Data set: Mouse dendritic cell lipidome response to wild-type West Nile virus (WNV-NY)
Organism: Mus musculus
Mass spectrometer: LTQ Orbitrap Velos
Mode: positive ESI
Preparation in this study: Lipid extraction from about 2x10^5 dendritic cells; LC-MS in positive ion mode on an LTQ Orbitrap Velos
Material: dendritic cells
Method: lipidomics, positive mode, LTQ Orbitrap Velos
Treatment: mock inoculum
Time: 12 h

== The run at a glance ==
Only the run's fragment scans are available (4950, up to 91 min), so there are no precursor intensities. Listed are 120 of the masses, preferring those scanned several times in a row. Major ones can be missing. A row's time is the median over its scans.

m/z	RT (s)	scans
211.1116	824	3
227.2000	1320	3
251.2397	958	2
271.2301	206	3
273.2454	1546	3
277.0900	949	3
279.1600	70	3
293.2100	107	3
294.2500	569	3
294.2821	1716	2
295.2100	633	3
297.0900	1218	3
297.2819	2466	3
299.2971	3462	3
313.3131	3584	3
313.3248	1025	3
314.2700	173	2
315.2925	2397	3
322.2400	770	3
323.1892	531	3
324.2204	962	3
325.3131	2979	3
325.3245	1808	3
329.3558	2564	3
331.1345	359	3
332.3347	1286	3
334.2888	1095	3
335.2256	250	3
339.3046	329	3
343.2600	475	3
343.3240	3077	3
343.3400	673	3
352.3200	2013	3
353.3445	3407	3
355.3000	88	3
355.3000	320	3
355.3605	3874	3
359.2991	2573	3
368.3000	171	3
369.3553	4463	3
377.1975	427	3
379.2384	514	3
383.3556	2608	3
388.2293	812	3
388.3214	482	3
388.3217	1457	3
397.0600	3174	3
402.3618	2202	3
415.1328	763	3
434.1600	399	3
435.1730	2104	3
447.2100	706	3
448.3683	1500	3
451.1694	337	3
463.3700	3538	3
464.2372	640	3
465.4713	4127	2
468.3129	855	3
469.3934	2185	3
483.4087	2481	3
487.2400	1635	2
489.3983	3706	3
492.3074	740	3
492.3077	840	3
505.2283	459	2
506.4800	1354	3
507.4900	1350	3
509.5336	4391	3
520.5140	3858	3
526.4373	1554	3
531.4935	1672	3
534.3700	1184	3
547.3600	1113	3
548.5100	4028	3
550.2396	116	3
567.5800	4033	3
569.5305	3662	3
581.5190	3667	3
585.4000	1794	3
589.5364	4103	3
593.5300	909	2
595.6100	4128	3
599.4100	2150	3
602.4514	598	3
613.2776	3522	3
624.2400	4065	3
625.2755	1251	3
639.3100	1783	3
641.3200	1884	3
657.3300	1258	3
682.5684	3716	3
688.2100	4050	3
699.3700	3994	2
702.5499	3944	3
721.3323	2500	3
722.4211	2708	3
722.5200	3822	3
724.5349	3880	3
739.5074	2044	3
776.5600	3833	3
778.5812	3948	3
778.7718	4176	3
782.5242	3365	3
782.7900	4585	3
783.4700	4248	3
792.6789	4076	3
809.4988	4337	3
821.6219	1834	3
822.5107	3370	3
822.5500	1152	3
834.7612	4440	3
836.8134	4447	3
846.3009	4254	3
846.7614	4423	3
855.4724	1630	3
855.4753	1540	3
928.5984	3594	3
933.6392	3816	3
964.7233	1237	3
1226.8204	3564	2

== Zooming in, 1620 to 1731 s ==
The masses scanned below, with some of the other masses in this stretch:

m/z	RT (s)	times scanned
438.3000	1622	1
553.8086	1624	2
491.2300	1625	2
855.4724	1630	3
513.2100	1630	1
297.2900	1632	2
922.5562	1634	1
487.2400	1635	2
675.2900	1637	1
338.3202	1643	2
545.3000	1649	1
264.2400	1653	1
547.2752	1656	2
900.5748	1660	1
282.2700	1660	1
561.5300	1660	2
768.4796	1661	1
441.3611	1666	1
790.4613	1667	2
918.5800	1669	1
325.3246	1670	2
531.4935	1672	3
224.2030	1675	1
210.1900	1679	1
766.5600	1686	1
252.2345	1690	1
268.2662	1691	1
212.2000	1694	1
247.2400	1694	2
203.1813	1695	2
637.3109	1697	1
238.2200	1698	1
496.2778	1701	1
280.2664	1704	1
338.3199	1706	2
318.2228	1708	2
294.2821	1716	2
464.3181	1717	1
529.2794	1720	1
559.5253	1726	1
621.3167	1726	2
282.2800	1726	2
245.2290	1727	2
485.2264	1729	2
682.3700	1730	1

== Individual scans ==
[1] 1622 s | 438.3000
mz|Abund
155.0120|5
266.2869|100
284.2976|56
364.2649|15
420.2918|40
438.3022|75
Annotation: C21H44NO6P, [M+H]+: LPE O-16:1 or an isomer (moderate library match).
Annotated peaks: 155.0120 C3H8O5P+ | 266.2869 C18H36N+ | 284.2976 C18H38NO+ | 438.3022 C21H45NO6P+ (precursor)

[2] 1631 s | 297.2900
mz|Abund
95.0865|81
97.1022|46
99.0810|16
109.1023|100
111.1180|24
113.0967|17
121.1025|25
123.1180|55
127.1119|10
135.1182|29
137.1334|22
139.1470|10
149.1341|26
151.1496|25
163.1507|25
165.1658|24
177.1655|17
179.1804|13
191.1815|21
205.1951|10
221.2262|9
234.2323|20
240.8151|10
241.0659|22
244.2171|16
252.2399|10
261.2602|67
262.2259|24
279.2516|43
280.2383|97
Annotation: Small ions: 151.1496 C11H19+, 137.1334 C10H17+, 123.1180 C9H15+, 111.1180 C8H15+, 109.1023 C8H13+, 99.0810 C6H11O+, 97.1022 C7H13+, 95.0865 C7H11+.

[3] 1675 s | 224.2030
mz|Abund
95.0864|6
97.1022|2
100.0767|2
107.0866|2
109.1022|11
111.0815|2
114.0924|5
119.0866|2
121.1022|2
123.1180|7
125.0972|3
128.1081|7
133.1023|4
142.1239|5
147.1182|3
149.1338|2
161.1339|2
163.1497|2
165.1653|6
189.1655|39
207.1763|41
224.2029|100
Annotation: Tentatively the lipid FA 14:2 amide (C14H25NO, [M+H]+). Confidence 0.75.
Annotated peaks: 95.0864 C7H11+ | 97.1022 C7H13+ | 100.0767 C5H10NO+ | 107.0866 C8H11+ | 109.1022 C8H13+ | 111.0815 C7H11O+ | 114.0924 C6H12NO+ | 119.0866 C9H11+ | 121.1022 C9H13+ | 123.1180 C9H15+ | 125.0972 C8H13O+ loss of C6H13N | 128.1081 C7H14NO+ loss of C7H12 | 142.1239 C8H16NO+ loss of C6H10 | 147.1182 C11H15+ | 149.1338 C11H17+ loss of C3H9NO | 161.1339 C12H17+ | 163.1497 C12H19+ loss of C2H7NO | 165.1653 C12H21+ loss of C2H5NO | 189.1655 C14H21+ loss of H2O + NH3 | 207.1763 C14H23O+ loss of NH3 | 224.2029 C14H26NO+ (precursor)

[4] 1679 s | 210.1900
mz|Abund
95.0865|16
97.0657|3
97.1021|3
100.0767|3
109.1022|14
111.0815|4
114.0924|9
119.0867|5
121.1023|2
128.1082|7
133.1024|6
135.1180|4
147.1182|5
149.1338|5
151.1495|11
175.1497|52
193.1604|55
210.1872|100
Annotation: Ion C13H24NO+, likely [M+H]+ of C13H23NO; structure open. Confidence 0.86.
Annotated peaks: 95.0865 C7H11+ | 97.0657 C6H9O+ | 97.1021 C7H13+ | 100.0767 C5H10NO+ | 109.1022 C8H13+ | 111.0815 C7H11O+ loss of C6H13N | 114.0924 C6H12NO+ loss of C7H12 | 121.1023 C9H13+ loss of C4H11NO | 128.1082 C7H14NO+ loss of C6H10 | 133.1024 C10H13+ | 135.1180 C10H15+ loss of C3H9NO | 147.1182 C11H15+ | 149.1338 C11H17+ loss of C2H7NO | 151.1495 C11H19+ loss of C2H5NO | 175.1497 C13H19+ loss of H2O + NH3 | 193.1604 C13H21O+ loss of NH3 | 210.1872 C13H24NO+ (precursor)

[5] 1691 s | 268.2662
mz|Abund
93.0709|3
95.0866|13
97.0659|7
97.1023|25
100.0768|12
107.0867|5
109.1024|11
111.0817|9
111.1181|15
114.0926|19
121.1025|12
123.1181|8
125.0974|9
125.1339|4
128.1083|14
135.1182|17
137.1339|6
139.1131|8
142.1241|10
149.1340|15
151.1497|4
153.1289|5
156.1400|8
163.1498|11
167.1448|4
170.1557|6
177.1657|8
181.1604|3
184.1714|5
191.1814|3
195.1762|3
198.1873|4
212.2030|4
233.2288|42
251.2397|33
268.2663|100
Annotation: Probably FA 17:1 amide, C17H33NO, as [M+H]+. Confidence 0.81.
Annotated peaks: 93.0709 C7H9+ | 95.0866 C7H11+ | 97.0659 C6H9O+ | 97.1023 C7H13+ | 100.0768 C5H10NO+ | 107.0867 C8H11+ | 109.1024 C8H13+ | 111.0817 C7H11O+ | 111.1181 C8H15+ | 114.0926 C6H12NO+ | 121.1025 C9H13+ | 123.1181 C9H15+ | 125.0974 C8H13O+ | 125.1339 C9H17+ | 128.1083 C7H14NO+ | 135.1182 C10H15+ | 137.1339 C10H17+ | 139.1131 C9H15O+ | 142.1241 C8H16NO+ | 151.1497 C11H19+ | 153.1289 C10H17O+ | 156.1400 C9H18NO+ | 167.1448 C11H19O+ | 170.1557 C10H20NO+ loss of C7H14 | 181.1604 C12H21O+ loss of C5H13N | 184.1714 C11H22NO+ loss of C6H12 | 191.1814 C14H23+ | 195.1762 C13H23O+ loss of C4H11N | 198.1873 C12H24NO+ loss of C5H10 | 212.2030 C13H26NO+ loss of C4H8 | 233.2288 C17H29+ loss of H2O + NH3 | 251.2397 C17H31O+ loss of NH3 | 268.2663 C17H34NO+ (precursor)

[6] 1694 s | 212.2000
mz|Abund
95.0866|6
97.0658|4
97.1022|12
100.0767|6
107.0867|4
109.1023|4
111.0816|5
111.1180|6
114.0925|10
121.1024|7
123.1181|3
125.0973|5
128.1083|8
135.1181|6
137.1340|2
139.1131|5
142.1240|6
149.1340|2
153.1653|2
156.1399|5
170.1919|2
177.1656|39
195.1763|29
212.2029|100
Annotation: Ion C13H26NO+, likely [M+H]+ of C13H25NO; structure open. Confidence 0.86.
Annotated peaks: 95.0866 C7H11+ | 97.0658 C6H9O+ | 97.1022 C7H13+ | 100.0767 C5H10NO+ | 107.0867 C8H11+ | 109.1023 C8H13+ | 111.0816 C7H11O+ | 111.1180 C8H15+ | 114.0925 C6H12NO+ loss of C7H14 | 123.1181 C9H15+ loss of C4H11NO | 125.0973 C8H13O+ loss of C5H13N | 128.1083 C7H14NO+ loss of C6H12 | 135.1181 C10H15+ | 137.1340 C10H17+ loss of C3H9NO | 139.1131 C9H15O+ loss of C4H11N | 142.1240 C8H16NO+ loss of C5H10 | 149.1340 C11H17+ | 153.1653 C11H21+ loss of C2H5NO | 156.1399 C9H18NO+ loss of C4H8 | 170.1919 C11H24N+ loss of C2H2O | 177.1656 C13H21+ loss of H2O + NH3 | 195.1763 C13H23O+ loss of NH3 | 212.2029 C13H26NO+ (precursor)

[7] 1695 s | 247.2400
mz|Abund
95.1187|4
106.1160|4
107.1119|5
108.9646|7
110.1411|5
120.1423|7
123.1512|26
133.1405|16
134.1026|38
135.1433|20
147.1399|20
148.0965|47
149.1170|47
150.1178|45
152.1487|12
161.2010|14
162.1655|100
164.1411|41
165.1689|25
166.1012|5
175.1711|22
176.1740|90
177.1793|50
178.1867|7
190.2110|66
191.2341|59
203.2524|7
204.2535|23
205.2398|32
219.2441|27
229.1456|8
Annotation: Mass differences fit CO to 219.2441. Small ions: 147.1399 C8H19O2+.

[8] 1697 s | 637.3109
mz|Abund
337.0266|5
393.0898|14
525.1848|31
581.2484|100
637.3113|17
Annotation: Mass differences fit C4H8 to 581.2484. Tentative formulas, best first: C33H49O10S+ 0.38.

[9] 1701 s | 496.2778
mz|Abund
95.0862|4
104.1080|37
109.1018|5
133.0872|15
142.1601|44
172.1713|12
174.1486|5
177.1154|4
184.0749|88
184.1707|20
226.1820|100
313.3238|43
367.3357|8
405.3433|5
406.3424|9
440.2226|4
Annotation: Small ions: 172.1713 C10H22NO+, 142.1601 C9H20N+, 133.0872 C6H13O3+, 109.1018 C8H13+, 104.1080 C5H14NO+. Possible markers: 133.0872 (polyethylene glycol unit), 104.1080 (choline).

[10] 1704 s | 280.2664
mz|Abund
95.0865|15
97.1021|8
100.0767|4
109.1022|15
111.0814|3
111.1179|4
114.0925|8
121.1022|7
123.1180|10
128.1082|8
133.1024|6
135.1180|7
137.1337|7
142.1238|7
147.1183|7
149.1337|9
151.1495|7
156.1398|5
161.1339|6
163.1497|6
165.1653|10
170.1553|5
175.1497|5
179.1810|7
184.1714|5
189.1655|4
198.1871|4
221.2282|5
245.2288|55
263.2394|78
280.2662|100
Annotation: Composition C18H34NO+; not identified further. Confidence 1.00.
Annotated peaks: 95.0865 C7H11+ | 97.1021 C7H13+ | 100.0767 C5H10NO+ | 109.1022 C8H13+ | 111.0814 C7H11O+ | 111.1179 C8H15+ | 114.0925 C6H12NO+ | 121.1022 C9H13+ | 123.1180 C9H15+ | 128.1082 C7H14NO+ | 133.1024 C10H13+ | 135.1180 C10H15+ | 137.1337 C10H17+ | 142.1238 C8H16NO+ | 147.1183 C11H15+ | 149.1337 C11H17+ | 151.1495 C11H19+ | 156.1398 C9H18NO+ | 163.1497 C12H19+ | 165.1653 C12H21+ | 170.1553 C10H20NO+ | 179.1810 C13H23+ | 184.1714 C11H22NO+ loss of C7H12 | 198.1871 C12H24NO+ loss of C6H10 | 221.2282 C16H29+ loss of C2H5NO | 245.2288 C18H29+ loss of H2O + NH3 | 263.2394 C18H31O+ loss of NH3 | 280.2662 C18H34NO+ (precursor)

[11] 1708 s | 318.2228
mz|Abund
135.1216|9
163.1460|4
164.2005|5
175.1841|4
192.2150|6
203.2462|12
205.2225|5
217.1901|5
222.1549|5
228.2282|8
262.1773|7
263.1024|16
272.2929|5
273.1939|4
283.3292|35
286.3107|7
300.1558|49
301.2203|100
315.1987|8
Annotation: Tentative composition C18H33KNO+. Another ion of the same compound would help confirm this.

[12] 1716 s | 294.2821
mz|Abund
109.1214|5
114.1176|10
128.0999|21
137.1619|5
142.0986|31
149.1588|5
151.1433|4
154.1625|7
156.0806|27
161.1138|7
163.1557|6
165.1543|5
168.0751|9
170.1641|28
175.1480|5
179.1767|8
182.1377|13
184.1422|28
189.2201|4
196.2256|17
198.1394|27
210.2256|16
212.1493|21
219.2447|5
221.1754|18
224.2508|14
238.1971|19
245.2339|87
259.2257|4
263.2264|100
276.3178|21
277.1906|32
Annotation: Tentative composition C19H36NO+. Much of the strong signal is not assigned to this ion.

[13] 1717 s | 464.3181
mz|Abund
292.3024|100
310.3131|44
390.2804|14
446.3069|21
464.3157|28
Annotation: [M+H]+ of LPE O-18:2, C23H46NO6P. Confidence 0.94.
Annotated peaks: 292.3024 C20H38N+ | 310.3131 C20H40NO+ | 390.2804 C20H41NO4P+ loss of C3H6O2 | 446.3069 C23H45NO5P+ loss of H2O | 464.3157 C23H47NO6P+ (precursor)

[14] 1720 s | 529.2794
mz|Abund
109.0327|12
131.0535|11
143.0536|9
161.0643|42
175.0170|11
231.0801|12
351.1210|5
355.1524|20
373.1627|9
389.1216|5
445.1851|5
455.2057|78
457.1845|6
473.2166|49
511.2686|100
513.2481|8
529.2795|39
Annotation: Mass differences fit H2O to 511.2686, C4H8 to 473.2166. Tentative formulas, best first: C27H46O6PS+ 0.36; C32H42NaO3S+ 0.26.

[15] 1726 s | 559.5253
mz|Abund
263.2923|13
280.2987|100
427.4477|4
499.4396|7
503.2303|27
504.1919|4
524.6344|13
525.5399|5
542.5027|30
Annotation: Tentative composition C36H67N2O2+. A better scan would help confirm this.

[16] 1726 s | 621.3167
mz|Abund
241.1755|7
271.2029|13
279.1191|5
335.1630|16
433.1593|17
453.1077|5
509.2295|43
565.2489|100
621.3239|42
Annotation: Composition C33H51O7P2+; not identified further. A better scan would help confirm this.

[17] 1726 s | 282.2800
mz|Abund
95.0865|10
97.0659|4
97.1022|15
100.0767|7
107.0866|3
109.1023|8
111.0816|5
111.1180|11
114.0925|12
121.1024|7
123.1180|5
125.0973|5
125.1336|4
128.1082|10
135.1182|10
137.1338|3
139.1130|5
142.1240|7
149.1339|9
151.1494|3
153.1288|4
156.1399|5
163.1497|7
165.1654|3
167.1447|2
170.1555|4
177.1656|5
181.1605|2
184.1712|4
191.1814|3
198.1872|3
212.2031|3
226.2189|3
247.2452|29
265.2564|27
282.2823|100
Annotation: Small ions: 170.1555 C10H20NO+, 167.1447 C11H19O+, 165.1654 C12H21+, 156.1399 C9H18NO+, 153.1288 C10H17O+, 151.1494 C11H19+, 142.1240 C8H16NO+, 139.1130 C9H15O+, 137.1338 C10H17+, 128.1082 C7H14NO+, 125.1336 C9H17+, 125.0973 C8H13O+, 123.1180 C9H15+, 114.0925 C6H12NO+, 111.1180 C8H15+, 111.0816 C7H11O+, 109.1023 C8H13+, 100.0767 C5H10NO+, 97.1022 C7H13+, 97.0659 C6H9O+, 95.0865 C7H11+.

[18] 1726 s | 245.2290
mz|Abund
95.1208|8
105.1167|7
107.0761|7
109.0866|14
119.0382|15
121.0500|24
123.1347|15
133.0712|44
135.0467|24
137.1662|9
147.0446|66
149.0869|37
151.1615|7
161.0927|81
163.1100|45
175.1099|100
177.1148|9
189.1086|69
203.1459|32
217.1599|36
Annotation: Tentative composition C18H29+. A better scan would help confirm this. Much of the strong signal is not assigned to this ion.

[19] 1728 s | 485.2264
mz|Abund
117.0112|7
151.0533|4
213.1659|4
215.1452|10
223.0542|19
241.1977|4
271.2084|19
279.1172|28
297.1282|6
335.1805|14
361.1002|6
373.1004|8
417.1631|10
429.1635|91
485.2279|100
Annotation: Mass differences fit C4H8 to 429.1635, C5H8 to 417.1631. Tentative formulas, best first: C24H39O6P2+ 0.34.

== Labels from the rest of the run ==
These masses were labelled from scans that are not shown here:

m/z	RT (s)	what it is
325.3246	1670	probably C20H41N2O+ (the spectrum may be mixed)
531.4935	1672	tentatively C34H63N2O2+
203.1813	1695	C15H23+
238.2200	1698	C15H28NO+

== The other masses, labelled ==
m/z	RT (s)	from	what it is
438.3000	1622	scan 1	tentatively LPE O-16:1 or an isomer, C21H44NO6P [M+H]+
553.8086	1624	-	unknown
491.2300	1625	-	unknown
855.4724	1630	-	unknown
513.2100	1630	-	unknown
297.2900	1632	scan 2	unknown
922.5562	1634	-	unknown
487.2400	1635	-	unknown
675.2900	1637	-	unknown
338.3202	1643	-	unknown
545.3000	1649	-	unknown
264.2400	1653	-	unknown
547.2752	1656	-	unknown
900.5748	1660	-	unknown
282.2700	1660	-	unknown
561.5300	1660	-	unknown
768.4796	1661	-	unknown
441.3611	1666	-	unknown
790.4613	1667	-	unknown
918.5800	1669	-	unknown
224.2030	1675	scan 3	tentatively FA 14:2 amide, C14H25NO [M+H]+
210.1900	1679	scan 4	probably C13H23NO [M+H]+
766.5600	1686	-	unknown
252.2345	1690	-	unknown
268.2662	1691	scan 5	likely FA 17:1 amide, C17H33NO [M+H]+, usually a lab contaminant
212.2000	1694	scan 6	probably C13H25NO [M+H]+
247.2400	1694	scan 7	unknown
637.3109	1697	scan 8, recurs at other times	unknown (perhaps background, or a peak's tail)
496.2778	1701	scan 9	unknown
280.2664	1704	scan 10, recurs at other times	C18H34NO+ (perhaps background, or a peak's tail)
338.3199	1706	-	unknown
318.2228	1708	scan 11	tentatively C18H33KNO+
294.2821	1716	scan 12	tentatively C19H36NO+ (the spectrum may be mixed)
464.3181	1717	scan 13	LPE O-18:2, C23H46NO6P [M+H]+
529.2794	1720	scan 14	unknown
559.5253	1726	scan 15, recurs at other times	tentatively C36H67N2O2+ (perhaps background, or a peak's tail)
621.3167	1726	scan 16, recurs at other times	probably C33H51O7P2+ (perhaps background, or a peak's tail)
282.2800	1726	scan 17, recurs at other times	unknown (perhaps background, or a peak's tail)
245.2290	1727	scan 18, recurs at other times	tentatively C18H29+ (the spectrum may be mixed) (perhaps background, or a peak's tail)
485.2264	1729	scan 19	unknown
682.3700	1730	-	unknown